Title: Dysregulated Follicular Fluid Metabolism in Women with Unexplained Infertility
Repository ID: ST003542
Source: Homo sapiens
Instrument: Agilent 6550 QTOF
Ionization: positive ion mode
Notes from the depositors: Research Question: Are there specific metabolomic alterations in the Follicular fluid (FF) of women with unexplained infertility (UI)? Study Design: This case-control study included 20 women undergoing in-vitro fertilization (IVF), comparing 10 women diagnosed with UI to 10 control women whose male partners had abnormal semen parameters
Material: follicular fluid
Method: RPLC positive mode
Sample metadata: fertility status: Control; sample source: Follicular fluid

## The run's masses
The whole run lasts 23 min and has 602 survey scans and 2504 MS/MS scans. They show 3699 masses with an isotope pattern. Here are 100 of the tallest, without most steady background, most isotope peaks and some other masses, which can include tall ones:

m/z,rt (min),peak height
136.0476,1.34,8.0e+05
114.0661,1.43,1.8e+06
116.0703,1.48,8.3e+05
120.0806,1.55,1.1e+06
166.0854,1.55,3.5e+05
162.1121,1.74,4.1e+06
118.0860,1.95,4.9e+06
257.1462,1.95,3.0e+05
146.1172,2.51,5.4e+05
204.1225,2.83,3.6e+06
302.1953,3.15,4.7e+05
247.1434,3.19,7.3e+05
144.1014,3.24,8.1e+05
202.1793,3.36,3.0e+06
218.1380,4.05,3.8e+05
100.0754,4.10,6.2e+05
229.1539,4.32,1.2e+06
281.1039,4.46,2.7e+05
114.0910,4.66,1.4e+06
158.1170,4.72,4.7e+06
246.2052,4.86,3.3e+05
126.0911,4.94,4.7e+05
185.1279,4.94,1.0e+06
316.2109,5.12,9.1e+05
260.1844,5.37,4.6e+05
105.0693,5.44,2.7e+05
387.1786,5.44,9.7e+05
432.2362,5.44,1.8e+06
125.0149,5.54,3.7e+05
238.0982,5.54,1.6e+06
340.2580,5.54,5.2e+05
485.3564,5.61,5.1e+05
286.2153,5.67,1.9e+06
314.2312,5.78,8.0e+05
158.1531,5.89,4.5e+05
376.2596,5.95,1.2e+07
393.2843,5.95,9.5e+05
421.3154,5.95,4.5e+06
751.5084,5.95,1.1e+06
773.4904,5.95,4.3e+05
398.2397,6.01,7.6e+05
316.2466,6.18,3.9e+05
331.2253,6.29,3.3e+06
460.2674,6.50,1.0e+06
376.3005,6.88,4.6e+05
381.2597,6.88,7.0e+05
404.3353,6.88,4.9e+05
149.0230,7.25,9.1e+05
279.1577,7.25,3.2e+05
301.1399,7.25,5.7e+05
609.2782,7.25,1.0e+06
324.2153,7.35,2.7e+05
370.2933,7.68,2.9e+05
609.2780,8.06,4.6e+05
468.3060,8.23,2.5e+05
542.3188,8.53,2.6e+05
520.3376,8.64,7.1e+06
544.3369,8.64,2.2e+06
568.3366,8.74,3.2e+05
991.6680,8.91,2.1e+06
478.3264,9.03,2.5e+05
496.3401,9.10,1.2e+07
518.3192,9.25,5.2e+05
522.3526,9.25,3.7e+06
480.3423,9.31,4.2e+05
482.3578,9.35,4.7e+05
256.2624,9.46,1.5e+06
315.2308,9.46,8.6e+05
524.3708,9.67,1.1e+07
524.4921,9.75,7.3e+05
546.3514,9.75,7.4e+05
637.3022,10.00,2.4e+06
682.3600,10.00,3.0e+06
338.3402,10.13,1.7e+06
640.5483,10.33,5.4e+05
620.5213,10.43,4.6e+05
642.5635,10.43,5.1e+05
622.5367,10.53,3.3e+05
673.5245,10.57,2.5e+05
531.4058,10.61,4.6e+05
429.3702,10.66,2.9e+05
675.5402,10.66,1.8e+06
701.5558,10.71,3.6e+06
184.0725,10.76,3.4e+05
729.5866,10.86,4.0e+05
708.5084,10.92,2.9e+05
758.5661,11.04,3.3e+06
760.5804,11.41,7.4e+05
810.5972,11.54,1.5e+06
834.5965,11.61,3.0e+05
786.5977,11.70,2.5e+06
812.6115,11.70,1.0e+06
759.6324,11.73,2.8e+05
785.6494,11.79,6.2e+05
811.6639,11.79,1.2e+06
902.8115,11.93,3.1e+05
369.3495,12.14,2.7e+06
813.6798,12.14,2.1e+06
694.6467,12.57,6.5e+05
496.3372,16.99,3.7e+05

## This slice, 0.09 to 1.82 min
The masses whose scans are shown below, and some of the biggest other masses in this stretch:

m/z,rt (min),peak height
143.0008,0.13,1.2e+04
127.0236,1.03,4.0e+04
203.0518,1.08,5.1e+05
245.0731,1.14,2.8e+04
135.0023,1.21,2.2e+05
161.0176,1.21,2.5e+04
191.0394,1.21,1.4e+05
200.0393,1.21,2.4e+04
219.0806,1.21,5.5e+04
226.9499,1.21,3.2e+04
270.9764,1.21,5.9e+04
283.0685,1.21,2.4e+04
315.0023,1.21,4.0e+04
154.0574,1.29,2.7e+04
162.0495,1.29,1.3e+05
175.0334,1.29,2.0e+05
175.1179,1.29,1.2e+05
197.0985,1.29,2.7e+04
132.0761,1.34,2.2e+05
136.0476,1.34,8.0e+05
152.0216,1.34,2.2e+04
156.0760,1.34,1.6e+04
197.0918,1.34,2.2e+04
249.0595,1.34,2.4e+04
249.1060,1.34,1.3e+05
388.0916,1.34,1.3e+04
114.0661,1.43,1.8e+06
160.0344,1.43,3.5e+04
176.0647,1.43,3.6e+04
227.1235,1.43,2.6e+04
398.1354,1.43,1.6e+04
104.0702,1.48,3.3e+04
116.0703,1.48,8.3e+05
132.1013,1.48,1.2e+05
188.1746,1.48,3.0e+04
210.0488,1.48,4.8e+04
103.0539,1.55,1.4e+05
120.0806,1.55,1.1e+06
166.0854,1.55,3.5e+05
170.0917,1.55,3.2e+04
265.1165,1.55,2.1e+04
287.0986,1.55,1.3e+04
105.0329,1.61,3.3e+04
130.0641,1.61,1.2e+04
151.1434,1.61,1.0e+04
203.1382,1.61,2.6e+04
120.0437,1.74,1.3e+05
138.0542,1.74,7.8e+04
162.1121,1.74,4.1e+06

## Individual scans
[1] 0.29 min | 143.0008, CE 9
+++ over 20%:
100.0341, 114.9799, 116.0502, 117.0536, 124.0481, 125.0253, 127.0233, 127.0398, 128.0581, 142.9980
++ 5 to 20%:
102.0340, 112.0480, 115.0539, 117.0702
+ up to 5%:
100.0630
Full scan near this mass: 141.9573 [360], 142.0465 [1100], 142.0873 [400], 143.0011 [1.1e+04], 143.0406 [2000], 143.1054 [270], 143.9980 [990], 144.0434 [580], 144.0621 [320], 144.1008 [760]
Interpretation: Unknown.

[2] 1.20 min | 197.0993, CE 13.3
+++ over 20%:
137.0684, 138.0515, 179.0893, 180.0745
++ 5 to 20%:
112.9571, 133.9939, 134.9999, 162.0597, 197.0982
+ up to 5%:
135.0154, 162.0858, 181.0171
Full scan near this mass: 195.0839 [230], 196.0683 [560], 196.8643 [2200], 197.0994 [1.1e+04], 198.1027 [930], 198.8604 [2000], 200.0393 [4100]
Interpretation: Level 2: Arginine | C6H14N4O2 | [M+Na]+ | OC(=O)C(N)CCCNC(=N)N.
Assigned peaks:
197.0982 = C6H14N4NaO2+ (precursor)
179.0893 = C6H12N4NaO+
138.0515 = C5H9NNaO2+
137.0684 = C5H10N2NaO+

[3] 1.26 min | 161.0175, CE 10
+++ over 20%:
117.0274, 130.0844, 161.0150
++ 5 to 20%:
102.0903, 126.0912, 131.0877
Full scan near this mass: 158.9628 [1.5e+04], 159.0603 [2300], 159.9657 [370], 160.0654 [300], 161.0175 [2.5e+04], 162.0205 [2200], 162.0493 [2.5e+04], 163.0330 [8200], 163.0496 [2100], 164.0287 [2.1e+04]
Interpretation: Precursor loses CO2 to 117.0274.

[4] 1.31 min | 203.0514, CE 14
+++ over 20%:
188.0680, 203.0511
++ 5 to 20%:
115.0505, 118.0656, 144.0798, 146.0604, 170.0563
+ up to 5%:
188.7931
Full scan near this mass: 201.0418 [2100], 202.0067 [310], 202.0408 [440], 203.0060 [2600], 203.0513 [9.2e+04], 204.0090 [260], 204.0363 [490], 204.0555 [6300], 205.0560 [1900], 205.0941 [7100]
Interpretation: Probably not a sample metabolite as such: calcium adduct ion, CaC6H15N2OS+. Estimated probability 0.57.

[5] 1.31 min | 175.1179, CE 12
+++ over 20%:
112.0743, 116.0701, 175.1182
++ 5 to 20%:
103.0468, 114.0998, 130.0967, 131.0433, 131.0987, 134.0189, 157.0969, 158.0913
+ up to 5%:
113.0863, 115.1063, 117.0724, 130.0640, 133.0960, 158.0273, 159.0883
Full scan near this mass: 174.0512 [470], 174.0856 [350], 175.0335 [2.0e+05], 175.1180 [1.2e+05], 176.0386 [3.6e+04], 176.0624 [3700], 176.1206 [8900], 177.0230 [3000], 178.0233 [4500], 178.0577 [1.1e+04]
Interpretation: The ion is C6H15N4O2+. Estimated probability 1.00.
Assigned peaks:
175.1182 = C6H15N4O2+ (precursor)
158.0913 = C6H12N3O2+
133.0960 = C5H13N2O2+
130.0967 = C5H12N3O+
116.0701 = C5H10NO2+
Structure candidates for C6H14N4O2 [M+H]+, most likely first:
Arginine, NC(N)=NCCCC(N)C(=O)O (43%)
not listed (57%)

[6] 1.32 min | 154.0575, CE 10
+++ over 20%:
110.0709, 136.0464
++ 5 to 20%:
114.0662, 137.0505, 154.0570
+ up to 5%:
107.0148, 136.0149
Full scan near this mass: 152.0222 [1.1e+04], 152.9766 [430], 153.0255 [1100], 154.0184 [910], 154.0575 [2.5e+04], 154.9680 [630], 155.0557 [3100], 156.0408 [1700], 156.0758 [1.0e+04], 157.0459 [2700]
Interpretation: Tentative composition C4H9N3NaO2+. This scan alone may not settle the call. Estimated probability 0.82.
Assigned peaks:
154.0570 = C4H9N3NaO2+ (precursor)
136.0464 = C4H7N3NaO+
114.0662 = C4H8N3O+
Structure candidates for C4H9N3O2 [M+Na]+, most likely first:
Creatine, CN(CC(=O)O)C(=N)N (28%)
not listed (72%)

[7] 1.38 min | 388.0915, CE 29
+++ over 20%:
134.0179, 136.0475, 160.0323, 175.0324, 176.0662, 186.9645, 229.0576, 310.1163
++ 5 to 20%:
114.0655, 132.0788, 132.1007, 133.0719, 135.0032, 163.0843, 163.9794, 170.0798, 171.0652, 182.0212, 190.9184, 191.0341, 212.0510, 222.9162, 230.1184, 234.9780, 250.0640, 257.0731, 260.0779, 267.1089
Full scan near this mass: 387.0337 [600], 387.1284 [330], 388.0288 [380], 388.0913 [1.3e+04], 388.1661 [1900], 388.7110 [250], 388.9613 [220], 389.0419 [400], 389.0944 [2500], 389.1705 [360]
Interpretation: Tentative formulas, best first: C13H18N5O7S+, score 0.10. By mass alone: 114.0655 C4H8N3O+.

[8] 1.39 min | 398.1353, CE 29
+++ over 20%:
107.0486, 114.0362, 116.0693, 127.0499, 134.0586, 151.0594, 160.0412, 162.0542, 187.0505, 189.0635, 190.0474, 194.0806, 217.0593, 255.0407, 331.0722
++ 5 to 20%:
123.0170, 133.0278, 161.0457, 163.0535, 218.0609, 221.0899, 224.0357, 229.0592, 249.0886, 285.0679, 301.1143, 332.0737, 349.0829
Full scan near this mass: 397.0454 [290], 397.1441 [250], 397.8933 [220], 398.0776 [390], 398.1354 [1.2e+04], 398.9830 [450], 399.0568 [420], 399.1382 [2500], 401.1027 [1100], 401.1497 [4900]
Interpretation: Tentative composition C17H24N3O6S+. Estimated probability 0.70.
Assigned peaks:
349.0829 = C16H17N2O5S+
331.0722 = C16H15N2O4S+
285.0679 = C15H13N2O2S+
255.0407 = C10H11N2O4S+
249.0886 = C9H17N2O4S+
229.0592 = C12H9N2O3+
224.0357 = C10H10NO3S+
221.0899 = C11H13N2O3+
217.0593 = C11H9N2O3+
194.0806 = C10H12NO3+
162.0542 = C9H8NO2+
160.0412 = C6H10NO2S+
151.0594 = C5H11O5+
134.0586 = C8H8NO+
133.0278 = C8H5O2+
127.0499 = C5H7N2O2+
116.0693 = C5H10NO2+
114.0362 = C5H8NS+
107.0486 = C7H7O+

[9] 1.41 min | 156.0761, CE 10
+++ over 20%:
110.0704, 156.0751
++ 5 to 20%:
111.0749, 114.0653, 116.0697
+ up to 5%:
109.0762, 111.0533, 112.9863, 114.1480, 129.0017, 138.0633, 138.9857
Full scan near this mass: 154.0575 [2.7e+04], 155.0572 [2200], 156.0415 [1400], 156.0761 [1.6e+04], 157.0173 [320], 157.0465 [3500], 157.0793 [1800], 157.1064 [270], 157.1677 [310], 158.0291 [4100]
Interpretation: [M+H]+ of C6H9N3O2, probably histidine, NC(Cc1c[nH]cn1)C(=O)O. Estimated probability 0.89. Likely class: Carboxylic acids and derivatives.
Assigned peaks:
156.0751 = C6H10N3O2+ (precursor)
116.0697 = C5H10NO2+
114.0653 = C4H8N3O+
110.0704 = C5H8N3+ histidine immonium
Structure candidates for C6H9N3O2 [M+H]+, most likely first:
histidine, NC(Cc1c[nH]cn1)C(=O)O (89%)
not listed (11%)

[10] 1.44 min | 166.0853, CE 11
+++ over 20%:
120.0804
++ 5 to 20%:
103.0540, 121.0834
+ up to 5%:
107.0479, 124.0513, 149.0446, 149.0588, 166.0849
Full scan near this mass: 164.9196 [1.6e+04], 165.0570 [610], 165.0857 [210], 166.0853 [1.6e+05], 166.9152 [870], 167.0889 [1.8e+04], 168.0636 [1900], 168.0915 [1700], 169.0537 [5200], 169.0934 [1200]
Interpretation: The ion is C9H12NO2+. Estimated probability 1.00. Likely class: Carboxylic acids and derivatives.
Assigned peaks:
166.0849 = C9H12NO2+ (precursor)
120.0804 = C8H10N+
103.0540 = C8H7+

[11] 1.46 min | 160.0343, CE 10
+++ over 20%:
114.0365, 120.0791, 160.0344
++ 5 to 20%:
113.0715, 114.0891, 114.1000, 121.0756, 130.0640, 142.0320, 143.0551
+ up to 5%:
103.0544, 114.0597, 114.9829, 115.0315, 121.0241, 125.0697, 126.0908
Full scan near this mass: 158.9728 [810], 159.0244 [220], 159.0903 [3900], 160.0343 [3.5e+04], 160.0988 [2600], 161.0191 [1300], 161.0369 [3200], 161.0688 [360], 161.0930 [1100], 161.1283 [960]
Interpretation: Not annotated.

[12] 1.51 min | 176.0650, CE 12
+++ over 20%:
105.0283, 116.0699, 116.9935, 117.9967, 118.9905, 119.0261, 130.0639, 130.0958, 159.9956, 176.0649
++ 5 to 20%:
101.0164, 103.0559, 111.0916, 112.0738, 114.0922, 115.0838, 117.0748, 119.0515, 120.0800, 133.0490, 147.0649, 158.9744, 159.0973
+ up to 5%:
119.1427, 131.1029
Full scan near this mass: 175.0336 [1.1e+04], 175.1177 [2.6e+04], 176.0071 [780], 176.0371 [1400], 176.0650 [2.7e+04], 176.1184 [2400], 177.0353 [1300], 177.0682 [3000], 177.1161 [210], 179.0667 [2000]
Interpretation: No annotation.

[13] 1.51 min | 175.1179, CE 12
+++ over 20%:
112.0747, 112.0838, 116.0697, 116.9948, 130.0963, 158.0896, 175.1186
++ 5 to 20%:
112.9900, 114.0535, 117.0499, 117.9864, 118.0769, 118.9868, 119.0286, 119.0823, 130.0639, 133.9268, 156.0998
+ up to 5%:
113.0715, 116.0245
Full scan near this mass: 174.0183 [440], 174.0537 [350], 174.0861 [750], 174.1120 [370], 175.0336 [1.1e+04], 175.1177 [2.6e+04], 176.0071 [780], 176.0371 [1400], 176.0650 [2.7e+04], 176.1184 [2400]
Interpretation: [M+H]+ of C6H14N4O2; best candidate, uncertain: Arginine, NC(N)=NCCCC(N)C(=O)O.

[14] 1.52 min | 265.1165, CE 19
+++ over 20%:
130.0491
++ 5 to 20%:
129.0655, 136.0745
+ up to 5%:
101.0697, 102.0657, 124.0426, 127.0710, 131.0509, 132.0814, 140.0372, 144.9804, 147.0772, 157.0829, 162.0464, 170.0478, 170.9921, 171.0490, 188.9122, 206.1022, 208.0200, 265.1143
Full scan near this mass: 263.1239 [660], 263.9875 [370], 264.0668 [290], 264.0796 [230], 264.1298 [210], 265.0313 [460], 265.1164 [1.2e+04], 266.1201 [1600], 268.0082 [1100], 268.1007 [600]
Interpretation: Best structure, with high confidence: Phenylacetylglutamine, NC(=O)CCC(NC(=O)Cc1ccccc1)C(=O)O (C13H16N2O4, [M+H]+). Estimated probability 0.92.
Assigned peaks:
265.1143 = C13H17N2O4+ (precursor)
136.0745 = C8H10NO+ (*NC(=O)Cc1ccccc1)
130.0491 = C5H8NO3+ (*C(CCC(N)=O)C(=O)O)
129.0655 = C5H9N2O2+
Structure candidates for C13H16N2O4 [M+H]+, most likely first:
Phenylacetylglutamine, NC(=O)CCC(NC(=O)Cc1ccccc1)C(=O)O (92%)
not listed (8%)

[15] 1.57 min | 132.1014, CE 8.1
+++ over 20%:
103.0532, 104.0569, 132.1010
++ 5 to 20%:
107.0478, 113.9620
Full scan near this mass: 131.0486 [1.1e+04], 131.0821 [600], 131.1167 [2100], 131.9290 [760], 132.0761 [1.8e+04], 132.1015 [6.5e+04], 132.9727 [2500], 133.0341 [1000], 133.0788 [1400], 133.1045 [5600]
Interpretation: The ion is C6H14NO2+.

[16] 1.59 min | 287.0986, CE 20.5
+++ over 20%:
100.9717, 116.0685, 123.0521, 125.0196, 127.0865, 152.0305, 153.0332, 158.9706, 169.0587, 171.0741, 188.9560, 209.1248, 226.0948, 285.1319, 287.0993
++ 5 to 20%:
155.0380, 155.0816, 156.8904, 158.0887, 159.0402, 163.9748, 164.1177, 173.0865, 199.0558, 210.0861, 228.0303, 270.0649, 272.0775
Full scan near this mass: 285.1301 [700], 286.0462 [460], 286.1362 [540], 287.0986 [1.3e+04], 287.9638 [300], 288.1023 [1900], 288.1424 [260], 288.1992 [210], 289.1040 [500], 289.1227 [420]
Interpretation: Comes out with scan 14, and the two masses fit one molecule, C13H16N2O4, as [M+H]+ there and [M+Na]+ here. So this ion is probably C13H16N2NaO4+.

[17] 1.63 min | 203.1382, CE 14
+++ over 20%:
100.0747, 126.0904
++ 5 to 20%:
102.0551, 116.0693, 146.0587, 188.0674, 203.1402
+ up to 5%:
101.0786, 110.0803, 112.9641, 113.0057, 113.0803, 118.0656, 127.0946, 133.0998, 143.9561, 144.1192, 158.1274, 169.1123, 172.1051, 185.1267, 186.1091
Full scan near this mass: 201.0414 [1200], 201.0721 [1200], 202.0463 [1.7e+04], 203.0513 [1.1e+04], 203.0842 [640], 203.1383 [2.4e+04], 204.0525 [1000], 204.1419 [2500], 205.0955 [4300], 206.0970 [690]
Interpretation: Ion C9H19N2O3+, likely [M+H]+ of C9H18N2O3; structure open. Estimated probability 0.71. Likely class: Carboxylic acids and derivatives. This scan alone may not settle the call.
Assigned peaks:
126.0904 = C7H12NO+
116.0693 = C5H10NO2+
102.0551 = C4H8NO2+
100.0747 = C5H10NO+

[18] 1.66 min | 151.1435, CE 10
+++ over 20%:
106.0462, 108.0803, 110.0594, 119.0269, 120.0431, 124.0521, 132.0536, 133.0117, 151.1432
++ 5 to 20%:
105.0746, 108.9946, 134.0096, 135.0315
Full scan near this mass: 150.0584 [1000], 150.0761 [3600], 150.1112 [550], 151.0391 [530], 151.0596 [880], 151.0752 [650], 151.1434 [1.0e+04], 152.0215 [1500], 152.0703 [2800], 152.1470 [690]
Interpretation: The ion is C6H19N2O2+. This ion alone may not settle the call. Some main peaks are unassigned, so the spectrum may be mixed.

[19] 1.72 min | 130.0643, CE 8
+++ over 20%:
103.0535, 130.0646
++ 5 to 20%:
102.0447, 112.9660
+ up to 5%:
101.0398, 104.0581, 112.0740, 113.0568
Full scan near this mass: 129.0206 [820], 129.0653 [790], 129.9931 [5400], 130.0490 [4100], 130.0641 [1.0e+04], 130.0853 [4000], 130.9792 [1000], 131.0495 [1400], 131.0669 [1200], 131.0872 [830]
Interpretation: The ion is C9H8N+. Estimated probability 1.00.
Assigned peaks:
130.0646 = C9H8N+ (precursor)
103.0535 = C8H7+

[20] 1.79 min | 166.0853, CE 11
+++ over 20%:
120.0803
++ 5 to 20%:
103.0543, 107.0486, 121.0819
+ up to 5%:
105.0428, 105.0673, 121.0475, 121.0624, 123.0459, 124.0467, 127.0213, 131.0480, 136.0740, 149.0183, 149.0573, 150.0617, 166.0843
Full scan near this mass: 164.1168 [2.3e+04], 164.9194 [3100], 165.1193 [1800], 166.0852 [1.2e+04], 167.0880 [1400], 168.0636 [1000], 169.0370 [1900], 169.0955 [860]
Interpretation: The ion is C9H12NO2+. This scan alone may not settle the call. Estimated probability 0.98.
Assigned peaks:
166.0843 = C9H12NO2+ (precursor)
120.0803 = C8H10N+
107.0486 = C7H7O+
103.0543 = C8H7+

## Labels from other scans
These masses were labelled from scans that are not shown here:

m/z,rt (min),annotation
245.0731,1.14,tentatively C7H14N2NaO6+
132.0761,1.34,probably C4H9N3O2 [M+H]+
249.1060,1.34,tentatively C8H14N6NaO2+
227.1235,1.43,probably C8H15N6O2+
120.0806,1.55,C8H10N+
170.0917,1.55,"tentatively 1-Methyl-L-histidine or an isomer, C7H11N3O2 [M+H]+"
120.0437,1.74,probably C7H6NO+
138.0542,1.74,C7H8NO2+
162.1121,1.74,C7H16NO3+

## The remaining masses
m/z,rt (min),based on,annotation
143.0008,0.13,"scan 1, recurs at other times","not assigned (perhaps background, or a peak's tail)"
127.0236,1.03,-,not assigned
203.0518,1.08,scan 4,probably a calcium adduct ion
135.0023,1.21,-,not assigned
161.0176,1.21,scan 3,not assigned
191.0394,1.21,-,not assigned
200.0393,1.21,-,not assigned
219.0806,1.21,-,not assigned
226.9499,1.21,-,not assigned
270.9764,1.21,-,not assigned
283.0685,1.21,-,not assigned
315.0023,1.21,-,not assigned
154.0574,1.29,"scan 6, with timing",probably [M+Na]+ of the molecule that gives 132.0761 (C4H9N3O2)
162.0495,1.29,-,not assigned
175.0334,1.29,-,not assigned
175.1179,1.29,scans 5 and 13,"tentatively Arginine, C6H14N4O2 [M+H]+"
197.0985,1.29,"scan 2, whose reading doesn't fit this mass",not assigned
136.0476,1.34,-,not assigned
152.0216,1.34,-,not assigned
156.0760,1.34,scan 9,"likely histidine, C6H9N3O2 [M+H]+"
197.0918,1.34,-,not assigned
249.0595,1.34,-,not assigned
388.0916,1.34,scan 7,not assigned
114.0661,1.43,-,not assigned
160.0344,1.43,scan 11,not assigned
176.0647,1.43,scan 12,not assigned
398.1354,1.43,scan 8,tentatively C17H24N3O6S+
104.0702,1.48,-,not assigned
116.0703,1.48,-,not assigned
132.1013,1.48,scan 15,probably C6H14NO2+
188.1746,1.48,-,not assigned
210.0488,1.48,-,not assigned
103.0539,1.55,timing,probably an in-source fragment of the molecule that gives 166.0854 (C9H12NO2+)
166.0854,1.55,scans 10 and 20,C9H12NO2+
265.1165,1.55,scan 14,"Phenylacetylglutamine, C13H16N2O4 [M+H]+"
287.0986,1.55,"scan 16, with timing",probably [M+Na]+ of the molecule that gives 265.1165 (Phenylacetylglutamine)
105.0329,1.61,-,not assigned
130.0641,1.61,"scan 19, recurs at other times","C9H8N+ (perhaps background, or a peak's tail)"
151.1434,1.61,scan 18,probably C6H19N2O2+ (the spectrum may be mixed)
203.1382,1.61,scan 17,probably C9H18N2O3 [M+H]+

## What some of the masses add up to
- At 1.34 min, 2 masses probably come from one molecule, C4H9N3O2: 132.0761 [M+H]+ and 154.0574 [M+Na]+.
- At 1.55 min, 2 masses probably come from one molecule, Phenylacetylglutamine (C13H16N2O4): 265.1165 [M+H]+ and 287.0986 [M+Na]+.